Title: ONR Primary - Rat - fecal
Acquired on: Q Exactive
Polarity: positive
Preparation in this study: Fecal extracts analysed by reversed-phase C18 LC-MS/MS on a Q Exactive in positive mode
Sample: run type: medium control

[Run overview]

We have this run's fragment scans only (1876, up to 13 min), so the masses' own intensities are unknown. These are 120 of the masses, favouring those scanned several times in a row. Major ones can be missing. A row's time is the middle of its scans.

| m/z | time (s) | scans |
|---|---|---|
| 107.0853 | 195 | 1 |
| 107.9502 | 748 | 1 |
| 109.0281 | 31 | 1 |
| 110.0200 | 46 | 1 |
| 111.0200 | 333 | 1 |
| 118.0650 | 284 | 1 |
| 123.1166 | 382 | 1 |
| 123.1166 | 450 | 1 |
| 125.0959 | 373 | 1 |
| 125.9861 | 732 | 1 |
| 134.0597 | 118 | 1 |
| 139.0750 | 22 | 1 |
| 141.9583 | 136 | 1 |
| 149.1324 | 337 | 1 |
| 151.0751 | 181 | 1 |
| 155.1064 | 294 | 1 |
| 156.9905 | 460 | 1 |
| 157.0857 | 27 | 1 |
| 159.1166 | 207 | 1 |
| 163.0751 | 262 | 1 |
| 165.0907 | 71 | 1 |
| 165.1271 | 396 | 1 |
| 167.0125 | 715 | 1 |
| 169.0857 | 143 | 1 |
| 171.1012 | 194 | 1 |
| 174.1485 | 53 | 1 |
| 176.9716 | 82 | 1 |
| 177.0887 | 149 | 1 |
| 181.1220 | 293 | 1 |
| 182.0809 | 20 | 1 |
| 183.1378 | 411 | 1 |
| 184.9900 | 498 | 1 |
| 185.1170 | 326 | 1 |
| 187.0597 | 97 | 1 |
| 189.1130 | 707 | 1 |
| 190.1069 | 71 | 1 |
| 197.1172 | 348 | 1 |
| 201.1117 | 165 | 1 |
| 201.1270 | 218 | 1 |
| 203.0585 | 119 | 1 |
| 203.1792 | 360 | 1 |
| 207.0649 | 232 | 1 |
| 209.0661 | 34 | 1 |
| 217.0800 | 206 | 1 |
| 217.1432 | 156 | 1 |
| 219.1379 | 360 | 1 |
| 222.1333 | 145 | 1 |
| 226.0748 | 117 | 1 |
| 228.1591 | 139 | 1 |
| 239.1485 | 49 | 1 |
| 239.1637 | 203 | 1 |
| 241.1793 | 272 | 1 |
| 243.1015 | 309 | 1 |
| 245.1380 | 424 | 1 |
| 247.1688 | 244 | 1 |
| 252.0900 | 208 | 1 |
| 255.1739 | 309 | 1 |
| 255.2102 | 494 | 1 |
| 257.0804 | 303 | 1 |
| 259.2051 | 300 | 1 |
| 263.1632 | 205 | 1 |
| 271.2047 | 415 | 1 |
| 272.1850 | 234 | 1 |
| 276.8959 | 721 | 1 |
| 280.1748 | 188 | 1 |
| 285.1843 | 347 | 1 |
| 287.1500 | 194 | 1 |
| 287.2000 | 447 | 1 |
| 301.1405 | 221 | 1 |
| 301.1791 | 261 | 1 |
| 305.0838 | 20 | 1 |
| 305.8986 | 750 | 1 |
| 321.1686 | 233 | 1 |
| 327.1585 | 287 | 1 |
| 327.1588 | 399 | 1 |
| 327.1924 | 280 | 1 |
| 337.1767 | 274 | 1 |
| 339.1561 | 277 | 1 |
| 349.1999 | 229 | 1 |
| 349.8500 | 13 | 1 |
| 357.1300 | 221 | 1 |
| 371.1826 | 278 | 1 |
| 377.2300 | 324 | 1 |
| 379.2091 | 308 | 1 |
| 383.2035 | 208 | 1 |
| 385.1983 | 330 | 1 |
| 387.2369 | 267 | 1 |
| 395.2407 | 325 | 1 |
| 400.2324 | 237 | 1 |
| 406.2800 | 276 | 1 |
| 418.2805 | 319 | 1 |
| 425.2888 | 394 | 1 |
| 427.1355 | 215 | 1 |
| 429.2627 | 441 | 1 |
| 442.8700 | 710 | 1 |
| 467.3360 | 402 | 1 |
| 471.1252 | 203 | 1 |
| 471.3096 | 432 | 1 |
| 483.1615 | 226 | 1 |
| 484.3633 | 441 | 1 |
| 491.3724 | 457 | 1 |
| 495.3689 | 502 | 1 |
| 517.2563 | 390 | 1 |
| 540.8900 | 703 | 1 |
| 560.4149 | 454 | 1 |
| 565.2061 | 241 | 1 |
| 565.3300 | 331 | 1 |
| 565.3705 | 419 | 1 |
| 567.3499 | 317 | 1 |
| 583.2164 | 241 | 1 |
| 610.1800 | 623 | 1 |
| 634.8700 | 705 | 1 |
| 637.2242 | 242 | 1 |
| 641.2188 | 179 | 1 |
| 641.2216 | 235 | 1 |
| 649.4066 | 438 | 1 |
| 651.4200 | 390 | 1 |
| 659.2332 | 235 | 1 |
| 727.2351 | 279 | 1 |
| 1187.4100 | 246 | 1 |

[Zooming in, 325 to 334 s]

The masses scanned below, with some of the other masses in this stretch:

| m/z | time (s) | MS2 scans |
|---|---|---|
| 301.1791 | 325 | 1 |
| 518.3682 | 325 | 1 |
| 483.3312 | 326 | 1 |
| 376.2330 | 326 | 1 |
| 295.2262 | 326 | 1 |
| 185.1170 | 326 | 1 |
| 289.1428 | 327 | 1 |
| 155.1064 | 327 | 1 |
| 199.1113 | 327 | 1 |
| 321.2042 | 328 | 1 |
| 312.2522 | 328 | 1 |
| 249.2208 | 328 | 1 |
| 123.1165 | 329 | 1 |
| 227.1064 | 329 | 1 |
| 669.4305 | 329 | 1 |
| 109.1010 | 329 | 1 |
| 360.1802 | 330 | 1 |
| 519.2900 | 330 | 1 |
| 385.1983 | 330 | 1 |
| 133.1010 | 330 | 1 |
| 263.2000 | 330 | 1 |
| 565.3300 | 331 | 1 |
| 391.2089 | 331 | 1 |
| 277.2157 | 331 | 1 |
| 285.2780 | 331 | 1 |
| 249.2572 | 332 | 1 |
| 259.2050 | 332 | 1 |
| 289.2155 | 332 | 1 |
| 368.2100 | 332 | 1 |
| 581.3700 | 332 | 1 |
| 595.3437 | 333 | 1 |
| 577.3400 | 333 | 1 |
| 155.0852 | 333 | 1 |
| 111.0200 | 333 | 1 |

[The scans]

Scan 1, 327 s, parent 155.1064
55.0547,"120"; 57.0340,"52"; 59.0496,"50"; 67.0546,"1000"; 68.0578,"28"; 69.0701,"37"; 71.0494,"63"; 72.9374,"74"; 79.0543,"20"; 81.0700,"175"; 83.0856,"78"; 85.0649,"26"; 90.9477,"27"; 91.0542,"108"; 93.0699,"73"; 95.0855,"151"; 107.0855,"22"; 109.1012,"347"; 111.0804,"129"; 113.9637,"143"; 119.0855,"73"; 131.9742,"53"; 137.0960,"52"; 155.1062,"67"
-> The ion is C9H15O2+.
Assigned peaks: 55.0547: C4H7+; 57.0340: C3H5O+ (loss of C6H10O); 59.0496: C3H7O+ (loss of C6H8O); 67.0546: C5H7+ (loss of C4H8O2); 71.0494: C4H7O+ (loss of C5H8O); 81.0700: C6H9+ (loss of C3H6O2); 83.0856: C6H11+ (loss of C3H4O2); 91.0542: C7H7+; 93.0699: C7H9+ (loss of C2H6O2); 95.0855: C7H11+ (loss of C2H4O2); 109.1012: C8H13+ (loss of CH2O2); 111.0804: C7H11O+ (loss of C2H4O); 119.0855: C9H11+ (loss of 2 H2O); 137.0960: C9H13O+ (loss of H2O); 155.1062: precursor

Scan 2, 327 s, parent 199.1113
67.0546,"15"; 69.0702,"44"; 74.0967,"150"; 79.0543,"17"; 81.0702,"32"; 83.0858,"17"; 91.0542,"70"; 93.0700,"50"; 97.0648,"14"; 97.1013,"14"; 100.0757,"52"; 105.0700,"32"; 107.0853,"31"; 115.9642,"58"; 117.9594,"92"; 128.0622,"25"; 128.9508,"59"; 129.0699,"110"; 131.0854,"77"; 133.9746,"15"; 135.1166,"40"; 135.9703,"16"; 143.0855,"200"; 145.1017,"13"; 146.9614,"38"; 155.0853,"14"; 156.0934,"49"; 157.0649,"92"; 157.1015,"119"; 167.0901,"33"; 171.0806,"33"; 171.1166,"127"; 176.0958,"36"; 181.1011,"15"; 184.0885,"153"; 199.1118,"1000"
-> The ion is C14H15O+.
Assigned peaks: 67.0546: C5H7+; 69.0702: C5H9+; 79.0543: C6H7+; 81.0702: C6H9+; 83.0858: C6H11+; 91.0542: C7H7+; 93.0700: C7H9+; 97.0648: C6H9O+; 105.0700: C8H9+ (loss of C6H6O); 107.0853: C8H11+ (loss of C6H4O); 128.0622: C10H8+•; 129.0699: C10H9+ (loss of C4H6O); 131.0854: C10H11+ (loss of C4H4O); 143.0855: C11H11+ (loss of C3H4O); 145.1017: C11H13+ (loss of C3H2O); 155.0853: C12H11+ (loss of C2H4O); 156.0934: C12H12+•; 157.0649: C11H9O+ (loss of C3H6); 157.1015: C12H13+ (loss of C2H2O); 171.0806: C12H11O+ (loss of C2H4); 171.1166: C13H15+ (loss of CO); 181.1011: C14H13+ (loss of H2O); 184.0885: C13H12O+•; 199.1118: precursor

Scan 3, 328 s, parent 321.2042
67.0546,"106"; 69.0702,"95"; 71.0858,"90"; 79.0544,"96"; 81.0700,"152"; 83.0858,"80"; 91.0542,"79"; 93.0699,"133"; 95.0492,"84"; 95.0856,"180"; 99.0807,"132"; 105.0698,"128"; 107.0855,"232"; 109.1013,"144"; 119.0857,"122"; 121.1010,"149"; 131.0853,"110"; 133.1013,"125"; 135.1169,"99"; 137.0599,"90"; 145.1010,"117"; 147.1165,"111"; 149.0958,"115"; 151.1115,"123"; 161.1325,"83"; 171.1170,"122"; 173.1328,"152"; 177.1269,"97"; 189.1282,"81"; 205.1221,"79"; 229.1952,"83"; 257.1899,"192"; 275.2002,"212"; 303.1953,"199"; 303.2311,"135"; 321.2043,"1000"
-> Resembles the [M+H-2H2O]+ spectrum of FA 18:2;O3 (m/z 293.2111); the precursor differs by +CO. That gives C19H29O4+. The link is tentative.
Assigned peaks: 67.0546: C5H7+; 69.0702: C5H9+; 79.0544: C6H7+; 81.0700: C6H9+; 83.0858: C6H11+; 91.0542: C7H7+; 93.0699: C7H9+; 95.0492: C6H7O+; 95.0856: C7H11+; 105.0698: C8H9+; 107.0855: C8H11+; 109.1013: C8H13+; 119.0857: C9H11+; 121.1010: C9H13+; 131.0853: C10H11+; 133.1013: C10H13+; 135.1169: C10H15+; 137.0599: C8H9O2+; 145.1010: C11H13+; 147.1165: C11H15+; 149.0958: C10H13O+; 151.1115: C10H15O+; 161.1325: C12H17+; 171.1170: C13H15+; 173.1328: C13H17+; 177.1269: C12H17O+; 189.1282: C13H17O+; 229.1952: C17H25+ (loss of C2H4O4); 257.1899: C18H25O+ (loss of CH2O2 + H2O); 275.2002: C18H27O2+ (loss of CH2O2); 303.1953: C19H27O3+ (loss of H2O); 321.2043: precursor

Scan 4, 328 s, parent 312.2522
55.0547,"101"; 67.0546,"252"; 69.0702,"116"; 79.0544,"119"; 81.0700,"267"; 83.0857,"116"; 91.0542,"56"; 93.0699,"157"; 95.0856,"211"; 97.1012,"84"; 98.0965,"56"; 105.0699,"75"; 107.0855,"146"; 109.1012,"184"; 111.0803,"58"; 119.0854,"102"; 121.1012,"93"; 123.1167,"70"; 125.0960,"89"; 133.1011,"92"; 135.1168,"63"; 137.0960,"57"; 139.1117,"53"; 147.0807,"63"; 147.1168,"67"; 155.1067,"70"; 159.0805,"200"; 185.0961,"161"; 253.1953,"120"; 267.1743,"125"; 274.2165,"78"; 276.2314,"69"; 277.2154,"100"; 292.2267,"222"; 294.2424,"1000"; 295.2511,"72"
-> The ion is C18H34NO3+.
Assigned peaks: 55.0547: C4H7+; 67.0546: C5H7+; 69.0702: C5H9+; 79.0544: C6H7+; 81.0700: C6H9+; 83.0857: C6H11+; 91.0542: C7H7+; 93.0699: C7H9+; 95.0856: C7H11+; 97.1012: C7H13+; 98.0965: C6H12N+; 105.0699: C8H9+; 107.0855: C8H11+; 109.1012: C8H13+; 111.0803: C7H11O+; 119.0854: C9H11+; 121.1012: C9H13+; 123.1167: C9H15+; 125.0960: C8H13O+; 133.1011: C10H13+; 135.1168: C10H15+; 137.0960: C9H13O+; 139.1117: C9H15O+; 147.0807: C10H11O+; 147.1168: C11H15+; 155.1067: C9H15O2+; 159.0805: C11H11O+; 276.2314: C18H30NO+ (loss of 2 H2O); 277.2154: C18H29O2+ (loss of H2O + NH3); 294.2424: C18H32NO2+ (loss of H2O)

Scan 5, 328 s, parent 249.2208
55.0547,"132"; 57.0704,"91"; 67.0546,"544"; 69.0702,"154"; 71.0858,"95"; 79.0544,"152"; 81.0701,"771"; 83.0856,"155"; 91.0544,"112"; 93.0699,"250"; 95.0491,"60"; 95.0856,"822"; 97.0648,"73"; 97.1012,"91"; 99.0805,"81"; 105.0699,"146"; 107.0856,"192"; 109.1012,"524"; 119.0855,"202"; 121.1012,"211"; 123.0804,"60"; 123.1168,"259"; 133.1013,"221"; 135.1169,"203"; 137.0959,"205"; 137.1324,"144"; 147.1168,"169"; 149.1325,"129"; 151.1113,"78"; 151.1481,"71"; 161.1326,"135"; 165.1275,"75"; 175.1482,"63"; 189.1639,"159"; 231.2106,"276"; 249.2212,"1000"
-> The ion is C17H29O+.
Assigned peaks: 55.0547: C4H7+; 57.0704: C4H9+; 67.0546: C5H7+; 69.0702: C5H9+; 71.0858: C5H11+; 79.0544: C6H7+; 81.0701: C6H9+; 83.0856: C6H11+; 91.0544: C7H7+; 93.0699: C7H9+; 95.0491: C6H7O+; 95.0856: C7H11+; 97.0648: C6H9O+; 97.1012: C7H13+; 99.0805: C6H11O+; 105.0699: C8H9+; 107.0856: C8H11+; 109.1012: C8H13+; 119.0855: C9H11+; 121.1012: C9H13+; 123.0804: C8H11O+; 123.1168: C9H15+; 133.1013: C10H13+; 135.1169: C10H15+; 137.0959: C9H13O+; 137.1324: C10H17+; 147.1168: C11H15+; 149.1325: C11H17+; 151.1113: C10H15O+ (loss of C7H14); 151.1481: C11H19+ (loss of C6H10O); 161.1326: C12H17+ (loss of C5H12O); 165.1275: C11H17O+ (loss of C6H12); 175.1482: C13H19+ (loss of C4H10O); 189.1639: C14H21+ (loss of C3H8O); 231.2106: C17H27+ (loss of H2O); 249.2212: precursor

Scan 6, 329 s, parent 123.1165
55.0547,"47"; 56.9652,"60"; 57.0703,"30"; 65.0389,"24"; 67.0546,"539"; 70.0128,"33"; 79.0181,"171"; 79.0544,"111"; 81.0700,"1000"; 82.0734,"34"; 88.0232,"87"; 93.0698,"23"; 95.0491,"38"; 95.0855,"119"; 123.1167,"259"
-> The ion is C9H15+.
Assigned peaks: 55.0547: C4H7+ (loss of C5H8); 67.0546: C5H7+ (loss of C4H8); 79.0544: C6H7+ (loss of C3H8); 81.0700: C6H9+ (loss of C3H6); 95.0855: C7H11+ (loss of C2H4); 123.1167: precursor

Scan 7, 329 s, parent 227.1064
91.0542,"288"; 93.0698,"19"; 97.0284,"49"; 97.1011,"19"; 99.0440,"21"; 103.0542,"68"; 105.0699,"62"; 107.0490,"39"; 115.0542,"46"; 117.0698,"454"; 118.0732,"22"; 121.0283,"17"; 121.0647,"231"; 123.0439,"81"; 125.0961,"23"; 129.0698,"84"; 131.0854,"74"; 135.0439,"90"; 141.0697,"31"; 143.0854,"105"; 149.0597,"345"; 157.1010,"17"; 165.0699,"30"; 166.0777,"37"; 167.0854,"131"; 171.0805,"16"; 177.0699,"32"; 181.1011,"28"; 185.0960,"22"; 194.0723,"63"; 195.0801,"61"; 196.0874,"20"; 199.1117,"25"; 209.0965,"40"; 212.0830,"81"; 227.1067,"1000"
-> [M+H]+ of C15H14O2; best candidate, uncertain: Pinosylvin methyl ether, COc1cc(O)cc(C=Cc2ccccc2)c1. Likely class: Stilbenes.
Assigned peaks: 91.0542: C7H7+; 93.0698: C7H9+; 97.0284: C5H5O2+; 99.0440: C5H7O2+; 103.0542: C8H7+; 105.0699: C8H9+; 107.0490: C7H7O+; 115.0542: C9H7+; 117.0698: C9H9+; 121.0647: C8H9O+; 123.0439: C7H7O2+; 129.0698: C10H9+ (loss of C5H6O2); 131.0854: C10H11+ (loss of C5H4O2); 135.0439: C8H7O2+ (loss of C7H8); 141.0697: C11H9+ (loss of C4H6O2); 143.0854: C11H11+ (loss of C4H4O2); 149.0597: C9H9O2+ (loss of C6H6); 165.0699: C13H9+ (loss of C2H6O2); 167.0854: C13H11+ (loss of C2H4O2); 177.0699: C14H9+; 181.1011: C14H13+ (loss of CH2O2); 185.0960: C13H13O+ (loss of C2H2O); 194.0723: C14H10O+•; 195.0801: C14H11O+ (loss of CH4O); 199.1117: C14H15O+ (loss of CO); 209.0965: C15H13O+ (loss of H2O); 212.0830: C14H12O2+•; 227.1067: precursor
Structure candidates for C15H14O2 [M+H]+, most likely first: 0.65 Pinosylvin methyl ether, COc1cc(O)cc(C=Cc2ccccc2)c1; 0.04 C=C1C(OC)=CC(=O)C1C=Cc1ccccc1; 0.03 5-methoxy-2-[(E)-2-phenylethenyl]phenol, COc1ccc(C=Cc2ccccc2)c(O)c1; 0.28 other

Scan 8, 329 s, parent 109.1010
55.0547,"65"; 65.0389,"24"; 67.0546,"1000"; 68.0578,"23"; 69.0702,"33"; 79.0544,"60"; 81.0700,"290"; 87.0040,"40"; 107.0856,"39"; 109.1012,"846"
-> The ion is C8H13+.
Assigned peaks: 55.0547: C4H7+ (loss of C4H6); 67.0546: C5H7+ (loss of C3H6); 79.0544: C6H7+ (loss of C2H6); 81.0700: C6H9+ (loss of C2H4); 109.1012: precursor

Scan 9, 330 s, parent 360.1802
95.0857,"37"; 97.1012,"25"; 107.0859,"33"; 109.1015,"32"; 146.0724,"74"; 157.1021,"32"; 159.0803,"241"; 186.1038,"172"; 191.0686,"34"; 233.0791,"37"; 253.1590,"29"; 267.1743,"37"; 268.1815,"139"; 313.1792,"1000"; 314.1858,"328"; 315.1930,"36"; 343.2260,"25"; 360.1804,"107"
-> Tentative composition C20H26NO5+. The call may need more than this one scan.

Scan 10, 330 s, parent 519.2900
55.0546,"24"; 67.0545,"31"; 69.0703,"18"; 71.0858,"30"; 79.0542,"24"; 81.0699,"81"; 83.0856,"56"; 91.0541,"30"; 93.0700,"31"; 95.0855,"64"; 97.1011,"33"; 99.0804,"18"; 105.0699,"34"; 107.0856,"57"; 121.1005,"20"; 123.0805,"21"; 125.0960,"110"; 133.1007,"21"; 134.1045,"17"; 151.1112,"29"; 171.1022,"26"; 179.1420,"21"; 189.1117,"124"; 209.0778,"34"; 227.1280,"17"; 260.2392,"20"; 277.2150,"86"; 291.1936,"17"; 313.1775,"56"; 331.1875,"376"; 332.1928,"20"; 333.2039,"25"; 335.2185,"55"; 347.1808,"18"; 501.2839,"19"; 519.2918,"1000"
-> Fragments with one fitting formula: 151.1112 C10H15O+, 133.1007 C10H13+, 125.0960 C8H13O+, 123.0805 C8H11O+, 107.0856 C8H11+, 105.0699 C8H9+, 97.1011 C7H13+, 95.0855 C7H11+, 93.0700 C7H9+, 91.0541 C7H7+, 83.0856 C6H11+, 81.0699 C6H9+, 79.0542 C6H7+, 71.0858 C5H11+, 67.0545 C5H7+, 55.0546 C4H7+. No formula scored well. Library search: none.

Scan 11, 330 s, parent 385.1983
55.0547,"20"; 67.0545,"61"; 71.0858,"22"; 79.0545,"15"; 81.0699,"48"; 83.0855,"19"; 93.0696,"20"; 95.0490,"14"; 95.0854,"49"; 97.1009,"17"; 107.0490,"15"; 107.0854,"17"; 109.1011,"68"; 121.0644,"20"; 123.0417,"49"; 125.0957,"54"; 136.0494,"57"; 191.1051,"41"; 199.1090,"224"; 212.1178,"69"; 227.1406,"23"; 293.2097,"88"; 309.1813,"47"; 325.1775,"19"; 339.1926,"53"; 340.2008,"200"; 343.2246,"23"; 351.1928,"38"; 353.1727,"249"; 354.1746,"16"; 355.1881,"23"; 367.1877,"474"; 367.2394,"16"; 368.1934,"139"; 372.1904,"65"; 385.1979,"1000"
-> Likely formula C21H30O5 ([M+Na]+, ion C21H30NaO5+).
Assigned peaks: 55.0547: C4H7+; 67.0545: C5H7+; 71.0858: C5H11+; 81.0699: C6H9+; 93.0696: C7H9+; 95.0854: C7H11+; 109.1011: C8H13+; 121.0644: C8H9O+; 123.0417: C5H8NaO2+; 125.0957: C8H13O+; 191.1051: C10H16NaO2+; 199.1090: C12H16NaO+; 212.1178: C13H17NaO+•; 227.1406: C14H20NaO+; 339.1926: C20H28NaO3+ (loss of CH2O2); 340.2008: C20H29NaO3+•; 353.1727: C20H26NaO4+ (loss of CH4O); 355.1881: C20H28NaO4+ (loss of CH2O); 367.1877: C21H28NaO4+ (loss of H2O); 372.1904: C20H29NaO5+•; 385.1979: precursor

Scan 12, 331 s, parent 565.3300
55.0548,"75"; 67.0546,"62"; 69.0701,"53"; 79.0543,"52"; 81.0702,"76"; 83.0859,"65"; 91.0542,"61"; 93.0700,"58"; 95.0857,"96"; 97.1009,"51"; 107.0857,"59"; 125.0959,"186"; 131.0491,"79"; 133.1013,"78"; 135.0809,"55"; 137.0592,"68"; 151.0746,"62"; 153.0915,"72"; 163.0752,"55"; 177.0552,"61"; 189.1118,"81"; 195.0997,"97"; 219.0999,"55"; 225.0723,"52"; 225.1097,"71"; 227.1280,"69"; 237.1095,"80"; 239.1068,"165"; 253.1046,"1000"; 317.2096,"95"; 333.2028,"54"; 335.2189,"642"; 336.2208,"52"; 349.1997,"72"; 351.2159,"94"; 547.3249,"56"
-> Fragments with one fitting formula: 153.0915 C9H13O2+, 133.1013 C10H13+, 125.0959 C8H13O+, 107.0857 C8H11+, 97.1009 C7H13+, 95.0857 C7H11+, 93.0700 C7H9+, 91.0542 C7H7+, 83.0859 C6H11+, 81.0702 C6H9+, 79.0543 C6H7+, 69.0701 C5H9+, 67.0546 C5H7+. No formula scored well. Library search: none.

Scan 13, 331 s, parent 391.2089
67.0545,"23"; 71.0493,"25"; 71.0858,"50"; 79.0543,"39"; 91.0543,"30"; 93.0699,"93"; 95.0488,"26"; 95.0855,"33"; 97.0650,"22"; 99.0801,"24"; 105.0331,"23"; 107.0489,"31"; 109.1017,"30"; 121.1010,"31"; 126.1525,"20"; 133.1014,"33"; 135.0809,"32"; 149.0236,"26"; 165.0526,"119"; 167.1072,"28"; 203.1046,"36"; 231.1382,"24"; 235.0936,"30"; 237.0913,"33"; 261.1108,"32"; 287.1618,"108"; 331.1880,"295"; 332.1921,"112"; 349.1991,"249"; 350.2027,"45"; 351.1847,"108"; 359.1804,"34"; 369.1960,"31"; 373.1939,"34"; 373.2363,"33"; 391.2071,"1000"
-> Tentative composition C20H32NaO6+.
Assigned peaks: 67.0545: C5H7+; 71.0493: C4H7O+; 71.0858: C5H11+; 79.0543: C6H7+; 91.0543: C7H7+; 93.0699: C7H9+; 95.0488: C6H7O+; 95.0855: C7H11+; 97.0650: C6H9O+; 99.0801: C6H11O+; 105.0331: C7H5O+; 107.0489: C7H7O+; 109.1017: C8H13+; 121.1010: C9H13+; 133.1014: C10H13+; 135.0809: C9H11O+; 149.0236: C8H5O3+; 165.0526: C7H10NaO3+; 167.1072: C10H15O2+; 203.1046: C11H16NaO2+; 231.1382: C15H19O2+; 235.0936: C11H16NaO4+; 287.1618: C16H24NaO3+; 331.1880: C18H28NaO4+ (loss of C2H4O2); 349.1991: C18H30NaO5+ (loss of C2H2O); 391.2071: precursor

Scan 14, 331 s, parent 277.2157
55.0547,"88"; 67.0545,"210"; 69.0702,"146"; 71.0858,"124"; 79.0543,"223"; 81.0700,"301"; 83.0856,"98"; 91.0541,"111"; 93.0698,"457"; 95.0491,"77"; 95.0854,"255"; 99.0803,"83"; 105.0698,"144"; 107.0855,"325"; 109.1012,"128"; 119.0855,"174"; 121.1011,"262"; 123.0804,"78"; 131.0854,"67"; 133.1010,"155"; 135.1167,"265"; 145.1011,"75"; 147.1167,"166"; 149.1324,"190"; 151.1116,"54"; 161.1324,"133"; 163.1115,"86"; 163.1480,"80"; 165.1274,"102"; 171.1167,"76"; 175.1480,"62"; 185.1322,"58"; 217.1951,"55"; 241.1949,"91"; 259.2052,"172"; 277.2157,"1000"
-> The ion is C18H29O2+.
Assigned peaks: 55.0547: C4H7+; 67.0545: C5H7+; 69.0702: C5H9+; 71.0858: C5H11+; 79.0543: C6H7+; 81.0700: C6H9+; 83.0856: C6H11+; 91.0541: C7H7+; 93.0698: C7H9+; 95.0491: C6H7O+; 95.0854: C7H11+; 99.0803: C6H11O+; 105.0698: C8H9+; 107.0855: C8H11+; 109.1012: C8H13+; 119.0855: C9H11+; 121.1011: C9H13+; 123.0804: C8H11O+; 131.0854: C10H11+; 133.1010: C10H13+; 135.1167: C10H15+; 145.1011: C11H13+; 147.1167: C11H15+; 149.1324: C11H17+; 151.1116: C10H15O+; 161.1324: C12H17+; 163.1115: C11H15O+; 163.1480: C12H19+; 165.1274: C11H17O+; 175.1480: C13H19+; 217.1951: C16H25+ (loss of C2H4O2); 241.1949: C18H25+ (loss of 2 H2O); 259.2052: C18H27O+ (loss of H2O); 277.2157: precursor

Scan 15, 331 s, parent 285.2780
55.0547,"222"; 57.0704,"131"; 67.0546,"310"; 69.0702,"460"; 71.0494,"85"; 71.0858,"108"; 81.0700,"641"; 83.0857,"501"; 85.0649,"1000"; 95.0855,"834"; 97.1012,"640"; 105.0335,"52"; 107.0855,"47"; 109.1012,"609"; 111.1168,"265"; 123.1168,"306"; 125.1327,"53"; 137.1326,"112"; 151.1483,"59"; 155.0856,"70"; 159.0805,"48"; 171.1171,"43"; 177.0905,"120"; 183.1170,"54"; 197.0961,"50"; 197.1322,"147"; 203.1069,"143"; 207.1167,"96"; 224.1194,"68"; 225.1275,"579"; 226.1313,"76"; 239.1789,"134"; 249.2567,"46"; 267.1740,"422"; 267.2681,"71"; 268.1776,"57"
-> The ion is C18H37O2+. Likely class: Fatty Acyls.
Assigned peaks: 55.0547: C4H7+; 57.0704: C4H9+; 67.0546: C5H7+; 69.0702: C5H9+; 71.0494: C4H7O+; 71.0858: C5H11+; 81.0700: C6H9+; 83.0857: C6H11+; 85.0649: C5H9O+; 95.0855: C7H11+; 97.1012: C7H13+; 107.0855: C8H11+; 109.1012: C8H13+; 111.1168: C8H15+; 123.1168: C9H15+; 125.1327: C9H17+; 137.1326: C10H17+; 151.1483: C11H19+; 249.2567: C18H33+ (loss of 2 H2O); 267.2681: C18H35O+ (loss of H2O)

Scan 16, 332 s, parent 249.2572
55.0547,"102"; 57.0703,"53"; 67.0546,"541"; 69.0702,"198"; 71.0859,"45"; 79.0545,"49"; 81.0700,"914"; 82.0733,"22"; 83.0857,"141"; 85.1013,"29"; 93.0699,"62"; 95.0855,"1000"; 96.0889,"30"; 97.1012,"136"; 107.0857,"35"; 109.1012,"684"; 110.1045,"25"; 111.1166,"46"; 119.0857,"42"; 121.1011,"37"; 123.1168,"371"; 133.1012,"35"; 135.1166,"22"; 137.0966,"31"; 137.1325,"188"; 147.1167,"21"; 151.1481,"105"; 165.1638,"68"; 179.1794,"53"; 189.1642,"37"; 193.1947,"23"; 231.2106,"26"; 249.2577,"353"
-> The ion is C18H33+.
Assigned peaks: 55.0547: C4H7+; 57.0703: C4H9+; 67.0546: C5H7+; 69.0702: C5H9+; 71.0859: C5H11+; 79.0545: C6H7+; 81.0700: C6H9+; 83.0857: C6H11+; 93.0699: C7H9+; 95.0855: C7H11+; 97.1012: C7H13+; 109.1012: C8H13+; 111.1166: C8H15+; 123.1168: C9H15+; 137.1325: C10H17+; 151.1481: C11H19+ (loss of C7H14); 165.1638: C12H21+ (loss of C6H12); 179.1794: C13H23+ (loss of C5H10); 249.2577: precursor

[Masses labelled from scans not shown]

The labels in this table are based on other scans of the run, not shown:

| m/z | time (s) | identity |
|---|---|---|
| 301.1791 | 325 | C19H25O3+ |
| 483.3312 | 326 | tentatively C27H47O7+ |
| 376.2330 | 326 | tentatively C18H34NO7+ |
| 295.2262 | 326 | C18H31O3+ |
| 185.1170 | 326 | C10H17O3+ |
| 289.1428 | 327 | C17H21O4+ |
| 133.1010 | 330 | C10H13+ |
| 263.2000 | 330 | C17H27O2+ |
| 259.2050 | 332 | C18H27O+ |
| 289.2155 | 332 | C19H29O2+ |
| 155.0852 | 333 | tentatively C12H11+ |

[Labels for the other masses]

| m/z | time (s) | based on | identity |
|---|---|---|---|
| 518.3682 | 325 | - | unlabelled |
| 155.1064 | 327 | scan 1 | C9H15O2+ |
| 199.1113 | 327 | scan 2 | C14H15O+ |
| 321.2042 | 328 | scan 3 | C19H29O4+ |
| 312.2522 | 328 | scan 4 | C18H34NO3+ |
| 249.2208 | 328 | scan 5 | C17H29O+ |
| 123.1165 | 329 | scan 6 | C9H15+ |
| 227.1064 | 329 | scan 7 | tentatively Pinosylvin methyl ether, C15H14O2 [M+H]+ |
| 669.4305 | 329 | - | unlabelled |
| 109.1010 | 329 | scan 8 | C8H13+ |
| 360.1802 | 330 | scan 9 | tentatively C20H26NO5+ |
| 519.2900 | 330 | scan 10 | unlabelled |
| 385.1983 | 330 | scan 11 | probably C21H30O5 [M+Na]+ |
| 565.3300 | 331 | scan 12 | unlabelled |
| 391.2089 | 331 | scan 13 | tentatively C20H32NaO6+ |
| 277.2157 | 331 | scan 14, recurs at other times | C18H29O2+ (perhaps background, or a peak's tail) |
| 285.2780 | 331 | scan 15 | C18H37O2+ |
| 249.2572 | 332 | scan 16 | C18H33+ |
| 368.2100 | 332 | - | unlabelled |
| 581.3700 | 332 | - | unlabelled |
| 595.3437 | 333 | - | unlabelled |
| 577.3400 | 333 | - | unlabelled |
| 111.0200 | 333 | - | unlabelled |